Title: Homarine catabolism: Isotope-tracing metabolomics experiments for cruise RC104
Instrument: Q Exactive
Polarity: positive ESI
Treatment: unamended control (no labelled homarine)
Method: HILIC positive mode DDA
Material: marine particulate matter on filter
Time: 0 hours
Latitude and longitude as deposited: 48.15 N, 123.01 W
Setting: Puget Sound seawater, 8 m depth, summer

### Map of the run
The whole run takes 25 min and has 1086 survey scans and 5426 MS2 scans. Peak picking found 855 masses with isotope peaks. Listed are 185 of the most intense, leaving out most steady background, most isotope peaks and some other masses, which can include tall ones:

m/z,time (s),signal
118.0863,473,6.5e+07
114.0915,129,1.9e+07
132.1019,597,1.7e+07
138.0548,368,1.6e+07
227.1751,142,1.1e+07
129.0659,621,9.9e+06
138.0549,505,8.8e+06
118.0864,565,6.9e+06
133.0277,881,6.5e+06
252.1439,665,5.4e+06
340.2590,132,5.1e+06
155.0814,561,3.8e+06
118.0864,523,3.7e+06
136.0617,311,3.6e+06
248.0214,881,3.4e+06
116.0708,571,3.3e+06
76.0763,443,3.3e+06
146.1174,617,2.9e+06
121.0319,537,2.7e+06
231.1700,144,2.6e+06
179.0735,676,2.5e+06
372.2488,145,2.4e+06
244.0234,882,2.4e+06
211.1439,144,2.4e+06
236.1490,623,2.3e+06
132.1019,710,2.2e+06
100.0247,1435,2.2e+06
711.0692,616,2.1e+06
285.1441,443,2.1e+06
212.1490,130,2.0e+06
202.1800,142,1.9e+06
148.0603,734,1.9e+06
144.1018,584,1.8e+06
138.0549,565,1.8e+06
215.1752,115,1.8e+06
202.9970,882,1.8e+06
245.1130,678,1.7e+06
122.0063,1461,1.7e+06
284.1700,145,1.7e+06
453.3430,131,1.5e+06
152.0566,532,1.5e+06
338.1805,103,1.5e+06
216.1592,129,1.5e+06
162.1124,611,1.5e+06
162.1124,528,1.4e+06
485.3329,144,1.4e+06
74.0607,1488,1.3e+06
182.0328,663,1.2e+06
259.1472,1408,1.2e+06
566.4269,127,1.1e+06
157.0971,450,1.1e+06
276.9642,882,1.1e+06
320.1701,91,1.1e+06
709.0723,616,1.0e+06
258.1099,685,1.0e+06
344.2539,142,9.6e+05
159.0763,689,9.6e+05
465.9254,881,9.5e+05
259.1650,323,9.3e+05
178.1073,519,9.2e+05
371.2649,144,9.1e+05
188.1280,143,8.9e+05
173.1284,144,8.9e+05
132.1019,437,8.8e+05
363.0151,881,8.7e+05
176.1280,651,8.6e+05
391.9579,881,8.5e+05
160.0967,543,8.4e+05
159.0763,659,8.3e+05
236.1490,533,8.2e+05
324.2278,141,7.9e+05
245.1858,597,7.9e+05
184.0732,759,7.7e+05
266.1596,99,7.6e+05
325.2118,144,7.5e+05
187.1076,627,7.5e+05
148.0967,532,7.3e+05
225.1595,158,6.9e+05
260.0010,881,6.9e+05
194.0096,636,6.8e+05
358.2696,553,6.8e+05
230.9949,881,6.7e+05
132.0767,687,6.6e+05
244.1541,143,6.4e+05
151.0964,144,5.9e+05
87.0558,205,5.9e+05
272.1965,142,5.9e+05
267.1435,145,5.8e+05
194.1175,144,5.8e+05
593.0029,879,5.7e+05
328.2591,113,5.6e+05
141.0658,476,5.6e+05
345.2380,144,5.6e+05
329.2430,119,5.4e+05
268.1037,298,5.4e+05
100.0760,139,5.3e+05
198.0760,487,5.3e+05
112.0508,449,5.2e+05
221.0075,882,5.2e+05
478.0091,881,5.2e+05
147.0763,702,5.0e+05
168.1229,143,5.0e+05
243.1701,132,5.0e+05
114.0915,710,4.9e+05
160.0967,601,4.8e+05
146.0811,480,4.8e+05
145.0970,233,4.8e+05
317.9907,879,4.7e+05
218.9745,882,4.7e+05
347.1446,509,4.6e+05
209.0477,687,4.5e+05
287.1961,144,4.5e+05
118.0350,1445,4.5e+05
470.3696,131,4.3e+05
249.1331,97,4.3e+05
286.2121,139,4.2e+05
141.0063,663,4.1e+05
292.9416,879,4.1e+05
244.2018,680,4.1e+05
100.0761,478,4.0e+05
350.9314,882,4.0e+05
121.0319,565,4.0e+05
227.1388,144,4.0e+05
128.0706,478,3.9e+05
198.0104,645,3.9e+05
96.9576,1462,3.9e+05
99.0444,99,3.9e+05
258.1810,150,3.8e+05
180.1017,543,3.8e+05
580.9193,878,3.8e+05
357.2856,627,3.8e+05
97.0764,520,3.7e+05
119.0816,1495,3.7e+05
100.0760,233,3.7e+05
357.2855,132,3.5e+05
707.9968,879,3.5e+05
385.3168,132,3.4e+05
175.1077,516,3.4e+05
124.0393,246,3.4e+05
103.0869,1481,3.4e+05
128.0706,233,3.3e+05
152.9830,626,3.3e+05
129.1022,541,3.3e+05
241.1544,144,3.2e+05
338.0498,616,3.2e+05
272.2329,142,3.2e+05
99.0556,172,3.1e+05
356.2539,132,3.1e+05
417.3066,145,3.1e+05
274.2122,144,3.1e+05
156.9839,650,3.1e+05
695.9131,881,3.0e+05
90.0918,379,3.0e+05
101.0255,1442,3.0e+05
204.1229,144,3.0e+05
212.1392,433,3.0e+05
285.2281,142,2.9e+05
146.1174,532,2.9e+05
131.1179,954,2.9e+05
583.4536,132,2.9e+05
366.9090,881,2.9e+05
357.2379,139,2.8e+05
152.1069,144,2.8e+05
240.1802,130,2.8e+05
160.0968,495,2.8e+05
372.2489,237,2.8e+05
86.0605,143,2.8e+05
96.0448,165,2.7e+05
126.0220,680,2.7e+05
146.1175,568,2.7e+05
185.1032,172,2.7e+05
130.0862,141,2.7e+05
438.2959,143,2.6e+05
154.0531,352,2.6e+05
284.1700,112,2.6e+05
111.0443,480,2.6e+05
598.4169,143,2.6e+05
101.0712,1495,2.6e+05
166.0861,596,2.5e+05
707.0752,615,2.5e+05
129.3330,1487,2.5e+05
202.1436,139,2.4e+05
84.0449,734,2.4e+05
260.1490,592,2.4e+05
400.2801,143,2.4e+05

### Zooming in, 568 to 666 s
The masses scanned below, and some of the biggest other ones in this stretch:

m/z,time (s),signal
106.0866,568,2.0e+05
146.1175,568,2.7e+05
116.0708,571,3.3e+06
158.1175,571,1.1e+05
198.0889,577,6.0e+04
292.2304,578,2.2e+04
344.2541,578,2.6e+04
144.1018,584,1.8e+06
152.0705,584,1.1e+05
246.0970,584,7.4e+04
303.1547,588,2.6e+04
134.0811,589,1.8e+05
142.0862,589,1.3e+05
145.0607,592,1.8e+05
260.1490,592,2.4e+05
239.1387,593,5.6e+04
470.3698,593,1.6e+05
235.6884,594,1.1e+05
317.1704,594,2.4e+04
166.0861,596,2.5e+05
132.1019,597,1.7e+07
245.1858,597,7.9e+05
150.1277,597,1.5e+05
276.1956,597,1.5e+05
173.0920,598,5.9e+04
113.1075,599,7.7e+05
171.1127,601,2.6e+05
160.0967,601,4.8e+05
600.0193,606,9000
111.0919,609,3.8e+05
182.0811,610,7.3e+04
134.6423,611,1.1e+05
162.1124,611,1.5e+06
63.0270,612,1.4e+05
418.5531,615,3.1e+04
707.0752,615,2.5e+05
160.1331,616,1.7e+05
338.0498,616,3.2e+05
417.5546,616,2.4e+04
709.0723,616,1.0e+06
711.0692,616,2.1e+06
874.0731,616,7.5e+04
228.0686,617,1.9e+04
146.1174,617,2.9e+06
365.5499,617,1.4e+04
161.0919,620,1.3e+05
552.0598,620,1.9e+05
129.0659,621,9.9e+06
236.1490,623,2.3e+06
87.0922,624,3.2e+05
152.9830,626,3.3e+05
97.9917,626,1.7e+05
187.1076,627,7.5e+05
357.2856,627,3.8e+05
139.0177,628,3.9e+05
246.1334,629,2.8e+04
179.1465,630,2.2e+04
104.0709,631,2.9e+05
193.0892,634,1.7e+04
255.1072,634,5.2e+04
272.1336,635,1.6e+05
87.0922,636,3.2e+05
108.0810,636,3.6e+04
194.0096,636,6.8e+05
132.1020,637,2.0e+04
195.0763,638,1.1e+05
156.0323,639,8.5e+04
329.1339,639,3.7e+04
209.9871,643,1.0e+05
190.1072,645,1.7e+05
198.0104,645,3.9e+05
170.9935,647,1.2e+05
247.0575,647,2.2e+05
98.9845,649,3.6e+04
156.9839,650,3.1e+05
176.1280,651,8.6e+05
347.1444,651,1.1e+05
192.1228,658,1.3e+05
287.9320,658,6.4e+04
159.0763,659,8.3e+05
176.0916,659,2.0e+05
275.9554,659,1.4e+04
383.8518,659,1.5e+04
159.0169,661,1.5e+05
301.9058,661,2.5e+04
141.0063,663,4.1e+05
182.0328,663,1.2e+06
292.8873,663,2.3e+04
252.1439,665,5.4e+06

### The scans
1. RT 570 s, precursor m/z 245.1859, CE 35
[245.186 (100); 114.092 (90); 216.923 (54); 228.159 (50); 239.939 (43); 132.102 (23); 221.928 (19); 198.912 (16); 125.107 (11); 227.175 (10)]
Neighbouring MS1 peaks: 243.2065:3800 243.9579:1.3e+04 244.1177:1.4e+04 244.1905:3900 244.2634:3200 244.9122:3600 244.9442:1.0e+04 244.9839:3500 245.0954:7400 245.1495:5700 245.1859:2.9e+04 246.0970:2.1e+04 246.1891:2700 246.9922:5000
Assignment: Ion formula C12H25N2O3+; adduct and structure open.
Structure candidates for C12H24N2O3 [M+H]+, most likely first:
N-(6-aminohexanoyl)-6-aminohexanoic acid, NCCCCCC(=O)NCCCCCC(=O)O: 44%
other: 56%
Peak formulas, by exact mass:
114.092: C6H12NO+
125.107: C7H13N2+
132.102: C6H14NO2+
227.175: C12H23N2O2+
228.159: C12H22NO3+
245.186: C12H25N2O3+ precursor

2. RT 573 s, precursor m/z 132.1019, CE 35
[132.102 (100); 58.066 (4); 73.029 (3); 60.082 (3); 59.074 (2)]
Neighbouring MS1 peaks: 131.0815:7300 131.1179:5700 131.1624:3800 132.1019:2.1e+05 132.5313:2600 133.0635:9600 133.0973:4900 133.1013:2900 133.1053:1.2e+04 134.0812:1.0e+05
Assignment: Ion formula C6H14NO2+; adduct and structure open. Likely class: Organonitrogen compounds.
Structure candidates for C6H13NO2 [M+H]+, most likely first:
Beta-alanine betaine, C[N+](C)(C)CCC(=O)[O-]: 45%
other: 55%
Peak formulas, by exact mass:
58.066: C3H8N+
60.082: C3H10N+
73.029: C3H5O2+
132.102: C6H14NO2+ precursor

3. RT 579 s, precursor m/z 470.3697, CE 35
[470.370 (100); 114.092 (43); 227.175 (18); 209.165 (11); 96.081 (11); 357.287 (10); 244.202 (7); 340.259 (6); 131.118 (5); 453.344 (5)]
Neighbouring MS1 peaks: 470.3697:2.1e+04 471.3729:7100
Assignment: Likely formula C24H47N5O4 ([M+H]+, ion C24H48N5O4+). Likely class: Carboxylic acids and derivatives.
Structure candidates, most likely first:
NCCCCCC(=O)NCCCCCC(=O)NCCCCCC(=O)NCCCCCC(N)=O as [M+H]+ (in silico): 18%
O=C1CCCCCNC(=O)CCCCCNC(=O)CCCCCNC(=O)CCCCCN1 as [M+NH4]+: 5%
other: 77%
Peak formulas, by exact mass:
96.081: C6H10N+
114.092: C6H12NO+
131.118: C6H15N2O+
209.165: C12H21N2O+
244.202: C12H26N3O2+
357.287: C18H37N4O3+
453.344: C24H45N4O4+
470.370: C24H48N5O4+ precursor

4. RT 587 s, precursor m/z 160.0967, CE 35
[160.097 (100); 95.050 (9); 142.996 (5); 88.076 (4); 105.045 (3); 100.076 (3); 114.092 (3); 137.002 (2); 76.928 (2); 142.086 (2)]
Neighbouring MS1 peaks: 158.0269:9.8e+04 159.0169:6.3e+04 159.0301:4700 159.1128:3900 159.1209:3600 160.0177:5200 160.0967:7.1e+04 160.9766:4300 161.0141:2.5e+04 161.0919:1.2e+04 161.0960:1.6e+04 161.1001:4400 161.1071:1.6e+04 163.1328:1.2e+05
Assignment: Ion formula C7H14NO3+; adduct and structure open.
Peak formulas, by exact mass:
88.076: C4H10NO+
95.050: C6H7O+
100.076: C5H10NO+
114.092: C6H12NO+
142.086: C7H12NO2+
160.097: C7H14NO3+ precursor

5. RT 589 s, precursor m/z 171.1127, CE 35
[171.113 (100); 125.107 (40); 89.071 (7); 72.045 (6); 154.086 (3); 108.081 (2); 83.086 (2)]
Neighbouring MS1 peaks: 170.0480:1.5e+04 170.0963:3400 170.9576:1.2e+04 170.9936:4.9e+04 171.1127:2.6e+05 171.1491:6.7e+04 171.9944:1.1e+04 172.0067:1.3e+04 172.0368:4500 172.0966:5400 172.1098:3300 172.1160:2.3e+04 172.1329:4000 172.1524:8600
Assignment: Likely formula C8H14N2O2 ([M+H]+, ion C8H15N2O2+).
Peak formulas, by exact mass:
72.045: C3H6NO+
89.071: C3H9N2O+
108.081: C7H10N+
125.107: C7H13N2+
154.086: C8H12NO2+
171.113: C8H15N2O2+ precursor

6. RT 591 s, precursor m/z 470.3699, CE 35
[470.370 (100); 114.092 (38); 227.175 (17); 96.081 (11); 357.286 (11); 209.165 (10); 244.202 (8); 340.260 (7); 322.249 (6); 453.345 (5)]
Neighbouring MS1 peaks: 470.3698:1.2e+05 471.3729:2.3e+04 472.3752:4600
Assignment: Likely formula C24H47N5O4 ([M+H]+, ion C24H48N5O4+). Likely class: Carboxylic acids and derivatives.
Structure candidates, most likely first:
NCCCCCC(=O)NCCCCCC(=O)NCCCCCC(=O)NCCCCCC(N)=O as [M+H]+ (in silico): 18%
O=C1CCCCCNC(=O)CCCCCNC(=O)CCCCCNC(=O)CCCCCN1 as [M+NH4]+: 5%
other: 77%
Peak formulas, by exact mass:
96.081: C6H10N+
114.092: C6H12NO+
209.165: C12H21N2O+
227.175: C12H23N2O2+
244.202: C12H26N3O2+
322.249: C18H32N3O2+
340.260: C18H34N3O3+
357.286: C18H37N4O3+
453.345: C24H45N4O4+
470.370: C24H48N5O4+ precursor

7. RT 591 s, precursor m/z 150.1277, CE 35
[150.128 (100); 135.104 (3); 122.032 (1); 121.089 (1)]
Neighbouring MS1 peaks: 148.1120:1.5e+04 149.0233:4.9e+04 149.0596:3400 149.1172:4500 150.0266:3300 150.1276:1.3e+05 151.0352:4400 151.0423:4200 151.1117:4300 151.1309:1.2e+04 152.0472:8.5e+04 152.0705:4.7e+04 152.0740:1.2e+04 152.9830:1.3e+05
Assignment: Ion formula C10H16N+; adduct and structure open.
Peak formulas, by exact mass:
121.089: C8H11N+•
135.104: C9H13N+•
150.128: C10H16N+ precursor

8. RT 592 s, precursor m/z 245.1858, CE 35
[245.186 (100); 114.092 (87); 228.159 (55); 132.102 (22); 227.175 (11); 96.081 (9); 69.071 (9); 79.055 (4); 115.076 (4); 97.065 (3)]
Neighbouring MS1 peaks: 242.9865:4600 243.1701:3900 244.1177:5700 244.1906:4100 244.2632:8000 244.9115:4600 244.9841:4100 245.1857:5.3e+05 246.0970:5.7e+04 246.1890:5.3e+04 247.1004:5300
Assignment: Likely N-(6-aminohexanoyl)-6-aminohexanoic acid, NCCCCCC(=O)NCCCCCC(=O)O (C12H24N2O3, [M+H]+).
Structure candidates for C12H24N2O3 [M+H]+, most likely first:
N-(6-aminohexanoyl)-6-aminohexanoic acid, NCCCCCC(=O)NCCCCCC(=O)O: 74%
other: 26%
Peak formulas, by exact mass:
69.071: C5H9+
79.055: C6H7+
96.081: C6H10N+
114.092: C6H12NO+ (piece *C(=O)CCCCCN)
115.076: C6H11O2+ (piece *CCCCCC(=O)O)
132.102: C6H14NO2+ (piece *NCCCCCC(=O)O)
227.175: C12H23N2O2+
228.159: C12H22NO3+
245.186: C12H25N2O3+ precursor

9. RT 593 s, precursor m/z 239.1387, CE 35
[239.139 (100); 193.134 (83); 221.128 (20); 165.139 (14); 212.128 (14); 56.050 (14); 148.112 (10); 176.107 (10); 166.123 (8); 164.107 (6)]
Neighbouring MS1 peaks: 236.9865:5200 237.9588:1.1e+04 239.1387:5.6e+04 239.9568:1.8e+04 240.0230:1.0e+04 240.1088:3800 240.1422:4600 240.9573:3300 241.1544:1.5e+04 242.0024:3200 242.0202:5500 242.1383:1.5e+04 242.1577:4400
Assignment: Ion formula C12H19N2O3+; adduct and structure open.
Peak formulas, by exact mass:
56.050: C3H6N+
148.112: C10H14N+
164.107: C10H14NO+
165.139: C10H17N2+
166.123: C10H16NO+
176.107: C11H14NO+
193.134: C11H17N2O+
212.128: C11H18NO3+
221.128: C12H17N2O2+
239.139: C12H19N2O3+ precursor

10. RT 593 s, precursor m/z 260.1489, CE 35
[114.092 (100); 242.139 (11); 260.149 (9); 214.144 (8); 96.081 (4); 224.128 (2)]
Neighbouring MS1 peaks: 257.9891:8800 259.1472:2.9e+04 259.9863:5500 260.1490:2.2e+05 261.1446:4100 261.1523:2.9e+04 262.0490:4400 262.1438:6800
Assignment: Likely formula C12H21NO5 ([M+H]+, ion C12H22NO5+).
Structure candidates for C12H21NO5 [M+H]+, most likely first:
6-(5-carboxypentylamino)-6-oxohexanoic acid, O=C(O)CCCCCNC(=O)CCCCC(=O)O: 46%
6-(6-aminohexanoyloxy)-6-oxohexanoic acid, NCCCCCC(=O)OC(=O)CCCCC(=O)O: 7%
other: 47%
Peak formulas, by exact mass:
114.092: C6H12NO+
214.144: C11H20NO3+
242.139: C12H20NO4+
260.149: C12H22NO5+ precursor

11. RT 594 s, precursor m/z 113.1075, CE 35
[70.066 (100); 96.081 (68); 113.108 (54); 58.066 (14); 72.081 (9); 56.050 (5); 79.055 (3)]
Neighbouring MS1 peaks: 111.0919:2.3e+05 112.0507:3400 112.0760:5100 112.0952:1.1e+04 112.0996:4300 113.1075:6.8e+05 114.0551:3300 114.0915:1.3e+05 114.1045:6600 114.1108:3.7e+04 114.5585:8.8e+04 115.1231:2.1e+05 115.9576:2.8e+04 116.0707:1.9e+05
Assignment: Likely formula C6H12N2 ([M+H]+, ion C6H13N2+).
Peak formulas, by exact mass:
56.050: C3H6N+
58.066: C3H8N+
70.066: C4H8N+
72.081: C4H10N+
96.081: C6H10N+
113.108: C6H13N2+ precursor

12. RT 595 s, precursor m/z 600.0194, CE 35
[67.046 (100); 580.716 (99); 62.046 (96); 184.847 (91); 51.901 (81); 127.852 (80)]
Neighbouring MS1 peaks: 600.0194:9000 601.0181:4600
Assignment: Likely inorganic or metal-containing ion.

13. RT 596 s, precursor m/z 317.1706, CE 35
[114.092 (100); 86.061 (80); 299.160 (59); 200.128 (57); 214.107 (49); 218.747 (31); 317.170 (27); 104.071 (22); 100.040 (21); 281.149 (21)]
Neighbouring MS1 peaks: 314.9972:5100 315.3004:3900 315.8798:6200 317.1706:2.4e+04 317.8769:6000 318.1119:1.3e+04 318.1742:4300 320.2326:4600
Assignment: Likely formula C14H24N2O6 ([M+H]+, ion C14H25N2O6+).
Structure candidates for C14H24N2O6 [M+H]+, most likely first:
O=C(O)CCCNC(=O)CCCCCNC(=O)CCC(=O)O (in silico): 20%
other: 80%
Peak formulas, by exact mass:
86.061: C4H8NO+
100.040: C4H6NO2+
104.071: C4H10NO2+
114.092: C6H12NO+
200.128: C10H18NO3+
214.107: C10H16NO4+
281.149: C14H21N2O4+
317.170: C14H25N2O6+ precursor

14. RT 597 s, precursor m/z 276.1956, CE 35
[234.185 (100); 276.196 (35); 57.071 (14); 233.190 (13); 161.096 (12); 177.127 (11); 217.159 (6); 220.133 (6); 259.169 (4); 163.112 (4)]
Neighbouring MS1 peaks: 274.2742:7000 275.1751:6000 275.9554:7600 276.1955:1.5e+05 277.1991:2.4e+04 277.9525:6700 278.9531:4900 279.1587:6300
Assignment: Ion formula C17H26NO2+; adduct and structure open.
Structure candidates for C17H25NO2 [M+H]+, most likely first:
CC(C)(C)c1cc(C2CC(=O)N2)cc(C(C)(C)C)c1O (in silico): 10%
3-(3,5-ditert-butyl-2-hydroxyphenyl)prop-2-enamide, CC(C)(C)c1cc(C=CC(N)=O)c(O)c(C(C)(C)C)c1: 3%
other: 87%
Peak formulas, by exact mass:
57.071: C4H9+
161.096: C11H13O+
177.127: C12H17O+
217.159: C15H21O+
220.133: C13H18NO2+
233.190: C16H25O+
234.185: C15H24NO+
259.169: C17H23O2+
276.196: C17H26NO2+ precursor

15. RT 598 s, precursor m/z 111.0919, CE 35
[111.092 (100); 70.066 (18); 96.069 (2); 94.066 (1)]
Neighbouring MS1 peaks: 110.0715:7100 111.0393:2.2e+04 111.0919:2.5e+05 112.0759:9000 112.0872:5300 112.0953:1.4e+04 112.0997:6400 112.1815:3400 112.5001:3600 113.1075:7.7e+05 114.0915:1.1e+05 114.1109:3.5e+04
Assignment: Ion formula C6H11N2+; adduct and structure open.
Peak formulas, by exact mass:
70.066: C4H8N+
111.092: C6H11N2+ precursor

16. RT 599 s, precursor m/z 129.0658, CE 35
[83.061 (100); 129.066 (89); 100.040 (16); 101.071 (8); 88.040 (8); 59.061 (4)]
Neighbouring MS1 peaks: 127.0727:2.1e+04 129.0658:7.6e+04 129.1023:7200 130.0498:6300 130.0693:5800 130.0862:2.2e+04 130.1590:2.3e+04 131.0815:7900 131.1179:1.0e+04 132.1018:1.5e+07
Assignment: Likely formula C5H8N2O2 ([M+H]+, ion C5H9N2O2+).
Structure candidates for C5H8N2O2 [M+H]+, most likely first:
1,2,5,6-tetrahydropyrimidine-6-carboxylic acid, O=C(O)C1CC=NCN1: 10%
1,2,3,6-tetrahydropyrazine-2-carboxylic acid, O=C(O)C1CN=CCN1: 8%
other: 82%
Peak formulas, by exact mass:
59.061: C2H7N2+
83.061: C4H7N2+
88.040: C3H6NO2+
100.040: C4H6NO2+
101.071: C4H9N2O+
129.066: C5H9N2O2+ precursor

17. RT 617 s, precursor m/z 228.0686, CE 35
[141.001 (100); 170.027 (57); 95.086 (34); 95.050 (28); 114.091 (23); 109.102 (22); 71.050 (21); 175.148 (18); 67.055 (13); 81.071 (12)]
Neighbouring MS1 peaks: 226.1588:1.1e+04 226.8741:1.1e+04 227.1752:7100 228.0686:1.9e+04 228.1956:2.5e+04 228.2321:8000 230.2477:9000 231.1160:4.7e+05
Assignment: Ion formula probably C10H14NO3S+. This spectrum alone may not be enough to confirm it. The spectrum may be mixed.
Structure candidates for C10H13NO3S [M+H]+, most likely first:
N-(3-oxobutyl)benzenesulfonamide, CC(=O)CCNS(=O)(=O)c1ccccc1: 17%
other: 83%
Peak formulas, by exact mass:
67.055: C5H7+
71.050: C4H7O+
81.071: C6H9+
95.050: C6H7O+
95.086: C7H11+
109.102: C8H13+
114.091: C6H12NO+
141.001: C6H5O2S+
170.027: C7H8NO2S+

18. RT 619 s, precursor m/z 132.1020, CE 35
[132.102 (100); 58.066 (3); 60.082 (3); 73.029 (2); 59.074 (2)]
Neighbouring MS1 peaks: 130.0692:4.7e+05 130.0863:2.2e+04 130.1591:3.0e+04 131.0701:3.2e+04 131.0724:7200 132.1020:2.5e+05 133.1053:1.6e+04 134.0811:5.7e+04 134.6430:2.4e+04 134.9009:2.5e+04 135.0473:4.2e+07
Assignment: [M+H]+ of C6H13NO2; probably Beta-alanine betaine, C[N+](C)(C)CCC(=O)[O-] or a near isomer. Likely class: Organonitrogen compounds.
Peak formulas, by exact mass:
58.066: C3H8N+ dimethyliminium
60.082: C3H10N+ protonated trimethylamine
73.029: C3H5O2+
132.102: C6H14NO2+ precursor

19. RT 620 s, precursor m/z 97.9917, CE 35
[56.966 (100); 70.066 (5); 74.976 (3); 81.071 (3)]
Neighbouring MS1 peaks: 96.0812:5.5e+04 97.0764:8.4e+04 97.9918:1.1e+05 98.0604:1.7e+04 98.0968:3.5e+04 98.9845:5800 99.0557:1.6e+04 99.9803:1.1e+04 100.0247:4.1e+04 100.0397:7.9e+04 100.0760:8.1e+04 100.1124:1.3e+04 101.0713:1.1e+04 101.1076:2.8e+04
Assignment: Likely inorganic or metal-containing ion.

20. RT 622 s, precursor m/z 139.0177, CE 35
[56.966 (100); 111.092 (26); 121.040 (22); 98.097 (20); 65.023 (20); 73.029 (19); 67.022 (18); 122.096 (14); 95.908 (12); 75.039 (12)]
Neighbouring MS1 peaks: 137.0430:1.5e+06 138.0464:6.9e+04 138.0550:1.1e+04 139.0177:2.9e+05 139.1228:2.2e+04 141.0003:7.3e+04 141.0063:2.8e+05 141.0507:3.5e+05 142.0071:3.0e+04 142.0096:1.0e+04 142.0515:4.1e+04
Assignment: Likely inorganic or metal-containing ion. A better scan would help confirm this.

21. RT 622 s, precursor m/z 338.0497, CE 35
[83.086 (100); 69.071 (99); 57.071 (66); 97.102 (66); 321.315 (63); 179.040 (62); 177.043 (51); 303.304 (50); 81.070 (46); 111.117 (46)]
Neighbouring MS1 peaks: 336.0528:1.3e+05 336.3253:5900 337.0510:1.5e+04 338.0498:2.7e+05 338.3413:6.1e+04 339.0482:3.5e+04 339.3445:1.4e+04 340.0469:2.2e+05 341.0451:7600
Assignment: Small ions: 111.117 C8H15+, 97.102 C7H13+, 83.086 C6H11+, 81.070 C6H9+, 69.071 C5H9+.

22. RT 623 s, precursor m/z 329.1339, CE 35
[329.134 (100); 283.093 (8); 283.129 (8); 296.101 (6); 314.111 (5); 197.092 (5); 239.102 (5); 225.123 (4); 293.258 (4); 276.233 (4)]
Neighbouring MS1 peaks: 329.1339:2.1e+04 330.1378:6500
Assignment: Tentatively CC=C(NC1=C(OC)C(=NCC(=O)O)CC(O)(CO)C1)C(=O)O (C14H20N2O7, [M+H]+).
Structure candidates for C14H20N2O7 [M+H]+, most likely first:
CC=C(NC1=C(OC)C(=NCC(=O)O)CC(O)(CO)C1)C(=O)O: 54%
COC1=C(NCC(=O)O)CC(=CO)C=C1NC(C(=O)O)C(C)O: 9%
other: 37%
Peak formulas, by exact mass:
197.092: C9H13N2O3+
225.123: C11H17N2O3+
239.102: C11H15N2O4+
283.093: C12H15N2O6+
283.129: C13H19N2O5+
296.101: C13H16N2O6+•
314.111: C13H18N2O7+•
329.134: C14H21N2O7+ precursor

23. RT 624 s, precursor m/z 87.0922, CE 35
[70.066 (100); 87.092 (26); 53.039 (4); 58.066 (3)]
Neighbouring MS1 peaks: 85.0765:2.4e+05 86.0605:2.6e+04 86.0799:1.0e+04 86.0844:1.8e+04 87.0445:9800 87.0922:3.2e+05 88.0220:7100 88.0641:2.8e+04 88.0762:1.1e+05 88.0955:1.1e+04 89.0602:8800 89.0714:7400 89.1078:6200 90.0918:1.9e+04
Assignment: Likely formula C4H10N2 ([M+H]+, ion C4H11N2+).
Peak formulas, by exact mass:
70.066: C4H8N+
87.092: C4H11N2+ precursor

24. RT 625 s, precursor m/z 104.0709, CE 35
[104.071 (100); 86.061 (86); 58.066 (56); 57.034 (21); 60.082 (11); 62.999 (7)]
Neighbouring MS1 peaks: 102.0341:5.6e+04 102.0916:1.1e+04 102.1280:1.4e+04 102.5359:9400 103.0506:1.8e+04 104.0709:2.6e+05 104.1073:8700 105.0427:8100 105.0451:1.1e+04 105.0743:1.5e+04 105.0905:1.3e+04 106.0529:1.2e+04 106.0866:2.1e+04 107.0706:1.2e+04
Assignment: Tentatively 3-aminoisobutanoic acid, CC(CN)C(=O)O or a related isomer (C4H9NO2, [M+H]+).
Structure candidates for C4H9NO2 [M+H]+, most likely first:
3-aminoisobutanoic acid, CC(CN)C(=O)O: 34%
other: 66%
Peak formulas, by exact mass:
57.034: C3H5O+
58.066: C3H8N+
60.082: C3H10N+
86.061: C4H8NO+
104.071: C4H10NO2+ precursor

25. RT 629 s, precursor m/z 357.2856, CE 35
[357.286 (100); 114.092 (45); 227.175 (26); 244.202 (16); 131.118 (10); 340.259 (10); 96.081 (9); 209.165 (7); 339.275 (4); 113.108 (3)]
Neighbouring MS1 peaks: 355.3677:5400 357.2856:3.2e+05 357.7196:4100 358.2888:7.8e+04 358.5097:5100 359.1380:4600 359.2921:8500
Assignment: Likely formula C18H36N4O3 ([M+H]+, ion C18H37N4O3+).
Structure candidates for C18H36N4O3 [M+H]+, most likely first:
NCCCCCC(=O)NCCCCCC(=O)NCCCCCC(N)=O (in silico): 21%
other: 79%
Peak formulas, by exact mass:
96.081: C6H10N+
113.108: C6H13N2+
114.092: C6H12NO+
131.118: C6H15N2O+
209.165: C12H21N2O+
227.175: C12H23N2O2+
244.202: C12H26N3O2+
339.275: C18H35N4O2+
357.286: C18H37N4O3+ precursor

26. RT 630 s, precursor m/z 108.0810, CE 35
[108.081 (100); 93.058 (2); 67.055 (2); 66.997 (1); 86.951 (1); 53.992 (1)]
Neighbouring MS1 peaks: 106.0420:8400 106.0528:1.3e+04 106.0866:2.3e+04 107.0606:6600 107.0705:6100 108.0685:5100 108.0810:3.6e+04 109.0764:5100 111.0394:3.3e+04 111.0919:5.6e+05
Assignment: Ion formula probably C7H10N+.

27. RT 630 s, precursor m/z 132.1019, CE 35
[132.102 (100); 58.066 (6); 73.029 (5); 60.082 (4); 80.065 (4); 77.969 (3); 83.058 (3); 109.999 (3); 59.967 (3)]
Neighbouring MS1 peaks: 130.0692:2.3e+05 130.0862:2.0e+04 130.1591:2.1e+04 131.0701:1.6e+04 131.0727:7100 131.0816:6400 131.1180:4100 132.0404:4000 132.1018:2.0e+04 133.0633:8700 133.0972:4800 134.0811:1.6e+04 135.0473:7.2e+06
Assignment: Ion formula C6H14NO2+; adduct and structure open.

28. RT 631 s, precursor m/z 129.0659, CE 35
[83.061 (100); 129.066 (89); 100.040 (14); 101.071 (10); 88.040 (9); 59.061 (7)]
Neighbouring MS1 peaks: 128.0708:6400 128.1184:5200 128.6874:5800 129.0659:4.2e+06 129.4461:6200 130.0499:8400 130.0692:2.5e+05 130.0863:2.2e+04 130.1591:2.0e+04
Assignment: Likely formula C5H8N2O2 ([M+H]+, ion C5H9N2O2+).
Structure candidates for C5H8N2O2 [M+H]+, most likely first:
1,2,5,6-tetrahydropyrimidine-6-carboxylic acid, O=C(O)C1CC=NCN1: 10%
1,2,3,6-tetrahydropyrazine-2-carboxylic acid, O=C(O)C1CN=CCN1: 8%
other: 82%
Peak formulas, by exact mass:
59.061: C2H7N2+
83.061: C4H7N2+
88.040: C3H6NO2+
100.040: C4H6NO2+
101.071: C4H9N2O+
129.066: C5H9N2O2+ precursor

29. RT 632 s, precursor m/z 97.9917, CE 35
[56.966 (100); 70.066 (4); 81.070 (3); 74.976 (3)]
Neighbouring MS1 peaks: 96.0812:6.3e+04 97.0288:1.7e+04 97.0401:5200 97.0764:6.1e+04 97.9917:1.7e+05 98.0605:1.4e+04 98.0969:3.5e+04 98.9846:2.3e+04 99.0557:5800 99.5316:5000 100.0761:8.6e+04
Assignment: Likely inorganic or metal-containing ion.

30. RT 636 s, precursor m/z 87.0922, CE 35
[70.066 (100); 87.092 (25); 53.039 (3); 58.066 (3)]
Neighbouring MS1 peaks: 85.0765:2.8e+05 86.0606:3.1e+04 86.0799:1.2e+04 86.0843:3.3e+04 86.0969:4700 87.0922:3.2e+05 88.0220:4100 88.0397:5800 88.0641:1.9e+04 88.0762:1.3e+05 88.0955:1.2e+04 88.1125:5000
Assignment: Likely formula C4H10N2 ([M+H]+, ion C4H11N2+).
Structure candidates for C4H10N2 [M+H]+, most likely first:
2-methylprop-1-ene-1,1-diamine, CC(C)=C(N)N: 11%
1-imino-2-methylpropan-2-amine, CC(C)(N)C=N: 4%
but-3-ene-1,1-diamine, C=CCC(N)N: 4%
2-(methylideneamino)propan-2-amine, C=NC(C)(C)N: 4%
pyrrolidin-3-amine, NC1CCNC1: 3%
other: 74%
Peak formulas, by exact mass:
70.066: C4H8N+
87.092: C4H11N2+ precursor

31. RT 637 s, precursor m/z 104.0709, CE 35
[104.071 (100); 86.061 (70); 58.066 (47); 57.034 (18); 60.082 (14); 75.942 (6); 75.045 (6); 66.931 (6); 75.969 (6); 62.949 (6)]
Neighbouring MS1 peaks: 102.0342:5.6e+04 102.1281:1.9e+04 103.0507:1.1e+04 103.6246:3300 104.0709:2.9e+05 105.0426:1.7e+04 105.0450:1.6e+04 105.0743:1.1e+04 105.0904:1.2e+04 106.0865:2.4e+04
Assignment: Likely 3-aminoisobutanoic acid, CC(CN)C(=O)O (C4H9NO2, [M+H]+).
Structure candidates for C4H9NO2 [M+H]+, most likely first:
3-aminoisobutanoic acid, CC(CN)C(=O)O: 76%
other: 24%
Peak formulas, by exact mass:
57.034: C3H5O+
58.066: C3H8N+
60.082: C3H10N+
75.045: C3H7O2+
86.061: C4H8NO+
104.071: C4H10NO2+ precursor

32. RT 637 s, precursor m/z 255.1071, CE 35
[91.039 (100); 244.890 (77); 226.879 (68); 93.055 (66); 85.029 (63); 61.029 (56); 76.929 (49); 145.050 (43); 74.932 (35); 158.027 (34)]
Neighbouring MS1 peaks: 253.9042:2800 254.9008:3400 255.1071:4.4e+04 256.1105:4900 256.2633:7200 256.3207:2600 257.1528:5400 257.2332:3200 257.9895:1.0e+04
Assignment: Likely formula C9H18O8 ([M+H]+, ion C9H19O8+).
Structure candidates for C9H18O8 [M+H]+, most likely first:
OCC(O)COC1OC(CO)C(O)C(O)C1O: 45%
2-(alpha-galactosyl)glycerol, OCC(CO)OC1OC(CO)C(O)C(O)C1O: 29%
OCC(CO)OC1(O)COC(CO)C(O)C1O: 5%
other: 21%
Peak formulas, by exact mass:
61.029: C2H5O2+
85.029: C4H5O2+
91.039: C3H7O3+
93.055: C3H9O3+
145.050: C6H9O4+

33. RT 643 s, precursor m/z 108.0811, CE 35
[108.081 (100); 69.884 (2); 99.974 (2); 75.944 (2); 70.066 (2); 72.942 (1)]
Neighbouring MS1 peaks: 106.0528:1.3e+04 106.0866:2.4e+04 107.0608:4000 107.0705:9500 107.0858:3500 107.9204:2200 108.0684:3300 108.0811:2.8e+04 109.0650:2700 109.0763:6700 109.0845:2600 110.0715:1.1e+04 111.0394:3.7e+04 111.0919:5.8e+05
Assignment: Ion formula probably C7H10N+. A better scan would help confirm this.

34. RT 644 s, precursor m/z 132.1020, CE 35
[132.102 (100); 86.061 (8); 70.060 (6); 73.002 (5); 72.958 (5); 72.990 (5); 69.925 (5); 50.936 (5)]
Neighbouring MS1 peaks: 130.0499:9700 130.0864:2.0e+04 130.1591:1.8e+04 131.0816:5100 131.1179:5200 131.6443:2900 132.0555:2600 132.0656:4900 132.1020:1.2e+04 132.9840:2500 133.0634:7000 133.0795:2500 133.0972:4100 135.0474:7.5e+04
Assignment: Ion formula probably C6H14NO2+.

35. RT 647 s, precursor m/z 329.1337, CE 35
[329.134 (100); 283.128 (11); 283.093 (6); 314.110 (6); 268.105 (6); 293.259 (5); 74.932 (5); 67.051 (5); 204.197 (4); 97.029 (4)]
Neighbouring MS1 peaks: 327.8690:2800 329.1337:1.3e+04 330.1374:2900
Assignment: Ion formula C14H21N2O7+; adduct and structure open. A better scan would help confirm this.

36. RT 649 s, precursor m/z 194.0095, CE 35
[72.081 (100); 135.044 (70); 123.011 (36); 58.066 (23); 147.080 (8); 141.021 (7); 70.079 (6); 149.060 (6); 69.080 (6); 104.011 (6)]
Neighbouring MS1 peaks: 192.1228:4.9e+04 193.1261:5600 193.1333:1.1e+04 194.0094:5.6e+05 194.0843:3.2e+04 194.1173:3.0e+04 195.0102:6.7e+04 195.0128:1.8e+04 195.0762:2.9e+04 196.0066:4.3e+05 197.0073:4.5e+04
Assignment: Ion formula probably C3H9NNaO5S+. Another ion of the same compound would help confirm this.

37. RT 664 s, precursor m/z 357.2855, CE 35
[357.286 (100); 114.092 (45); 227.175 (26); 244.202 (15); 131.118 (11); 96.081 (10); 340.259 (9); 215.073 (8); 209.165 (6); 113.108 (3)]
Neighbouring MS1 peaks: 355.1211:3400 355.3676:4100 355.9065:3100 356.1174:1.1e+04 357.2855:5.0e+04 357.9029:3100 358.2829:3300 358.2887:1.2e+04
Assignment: Likely formula C18H36N4O3 ([M+H]+, ion C18H37N4O3+).
Structure candidates for C18H36N4O3 [M+H]+, most likely first:
NCCCCCC(=O)NCCCCCC(=O)NCCCCCC(N)=O (in silico): 21%
other: 79%
Peak formulas, by exact mass:
96.081: C6H10N+
113.108: C6H13N2+
114.092: C6H12NO+
131.118: C6H15N2O+
209.165: C12H21N2O+
227.175: C12H23N2O2+
244.202: C12H26N3O2+
340.259: C18H34N3O3+
357.286: C18H37N4O3+ precursor

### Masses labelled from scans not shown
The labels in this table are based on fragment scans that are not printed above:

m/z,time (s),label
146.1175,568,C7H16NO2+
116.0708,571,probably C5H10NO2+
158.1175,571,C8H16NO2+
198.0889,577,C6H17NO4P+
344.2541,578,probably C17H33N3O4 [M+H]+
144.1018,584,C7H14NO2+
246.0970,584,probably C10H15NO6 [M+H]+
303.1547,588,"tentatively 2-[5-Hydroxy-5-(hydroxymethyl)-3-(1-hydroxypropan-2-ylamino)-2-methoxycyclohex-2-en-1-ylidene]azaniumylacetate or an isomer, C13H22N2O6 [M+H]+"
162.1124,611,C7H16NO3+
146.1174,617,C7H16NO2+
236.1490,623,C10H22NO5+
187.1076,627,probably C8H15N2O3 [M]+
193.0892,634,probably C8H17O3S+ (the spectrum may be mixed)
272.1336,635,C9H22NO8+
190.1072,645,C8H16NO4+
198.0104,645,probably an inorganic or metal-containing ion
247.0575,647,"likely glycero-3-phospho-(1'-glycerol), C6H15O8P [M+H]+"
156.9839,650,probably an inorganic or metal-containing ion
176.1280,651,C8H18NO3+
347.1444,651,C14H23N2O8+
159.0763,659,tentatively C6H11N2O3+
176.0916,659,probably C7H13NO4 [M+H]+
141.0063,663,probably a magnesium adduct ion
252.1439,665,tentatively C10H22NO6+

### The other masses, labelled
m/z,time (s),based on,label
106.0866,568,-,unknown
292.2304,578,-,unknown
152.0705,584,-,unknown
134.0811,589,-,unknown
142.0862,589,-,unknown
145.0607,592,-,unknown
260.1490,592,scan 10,probably C12H21NO5 [M+H]+
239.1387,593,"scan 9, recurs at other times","C12H19N2O3+ (perhaps background, or a peak's tail)"
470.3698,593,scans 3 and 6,probably C24H47N5O4 [M+H]+
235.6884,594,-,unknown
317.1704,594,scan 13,probably C14H24N2O6 [M+H]+
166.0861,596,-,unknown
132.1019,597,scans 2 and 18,"likely Beta-alanine betaine or an isomer, C6H13NO2 [M+H]+"
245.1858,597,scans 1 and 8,"likely N-(6-aminohexanoyl)-6-aminohexanoic acid, C12H24N2O3 [M+H]+, usually a lab contaminant"
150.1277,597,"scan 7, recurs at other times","C10H16N+ (perhaps background, or a peak's tail)"
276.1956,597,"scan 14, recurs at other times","C17H26NO2+ (perhaps background, or a peak's tail)"
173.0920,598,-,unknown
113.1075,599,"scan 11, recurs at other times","probably C6H12N2 [M+H]+ (perhaps background, or a peak's tail)"
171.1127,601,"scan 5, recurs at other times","probably C8H14N2O2 [M+H]+ (perhaps background, or a peak's tail)"
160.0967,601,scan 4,C7H14NO3+
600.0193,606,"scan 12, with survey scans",probably an isotope peak of 598.0220
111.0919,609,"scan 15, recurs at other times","C6H11N2+ (perhaps background, or a peak's tail)"
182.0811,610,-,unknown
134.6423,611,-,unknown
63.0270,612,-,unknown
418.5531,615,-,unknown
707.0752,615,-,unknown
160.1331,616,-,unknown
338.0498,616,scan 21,unknown
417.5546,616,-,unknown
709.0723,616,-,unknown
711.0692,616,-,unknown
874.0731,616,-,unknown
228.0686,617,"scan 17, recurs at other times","tentatively C10H14NO3S+ (the spectrum may be mixed) (perhaps background, or a peak's tail)"
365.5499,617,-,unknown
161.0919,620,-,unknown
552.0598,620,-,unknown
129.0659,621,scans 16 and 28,probably C5H8N2O2 [M+H]+
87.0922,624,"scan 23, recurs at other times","probably C4H10N2 [M+H]+ (perhaps background, or a peak's tail)"
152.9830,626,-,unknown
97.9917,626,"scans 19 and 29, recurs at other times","probably an inorganic or metal-containing ion (perhaps background, or a peak's tail)"
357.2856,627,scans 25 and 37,probably C18H36N4O3 [M+H]+
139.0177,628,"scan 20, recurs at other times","probably an inorganic or metal-containing ion (perhaps background, or a peak's tail)"
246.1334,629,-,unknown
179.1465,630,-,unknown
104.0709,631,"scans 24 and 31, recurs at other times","likely 3-aminoisobutanoic acid, C4H9NO2 [M+H]+ (perhaps background, or a peak's tail)"
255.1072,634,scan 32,probably C9H18O8 [M+H]+
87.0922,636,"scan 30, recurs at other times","probably C4H10N2 [M+H]+ (perhaps background, or a peak's tail)"
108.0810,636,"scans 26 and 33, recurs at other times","tentatively C7H10N+ (perhaps background, or a peak's tail)"
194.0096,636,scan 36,tentatively C3H9NNaO5S+
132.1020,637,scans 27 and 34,probably C6H14NO2+
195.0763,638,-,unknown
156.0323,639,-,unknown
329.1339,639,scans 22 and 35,"tentatively CC=C(NC1=C(OC)C(=NCC(=O)O)CC(O)(CO)C1)C(=O)O, C14H20N2O7 [M+H]+"
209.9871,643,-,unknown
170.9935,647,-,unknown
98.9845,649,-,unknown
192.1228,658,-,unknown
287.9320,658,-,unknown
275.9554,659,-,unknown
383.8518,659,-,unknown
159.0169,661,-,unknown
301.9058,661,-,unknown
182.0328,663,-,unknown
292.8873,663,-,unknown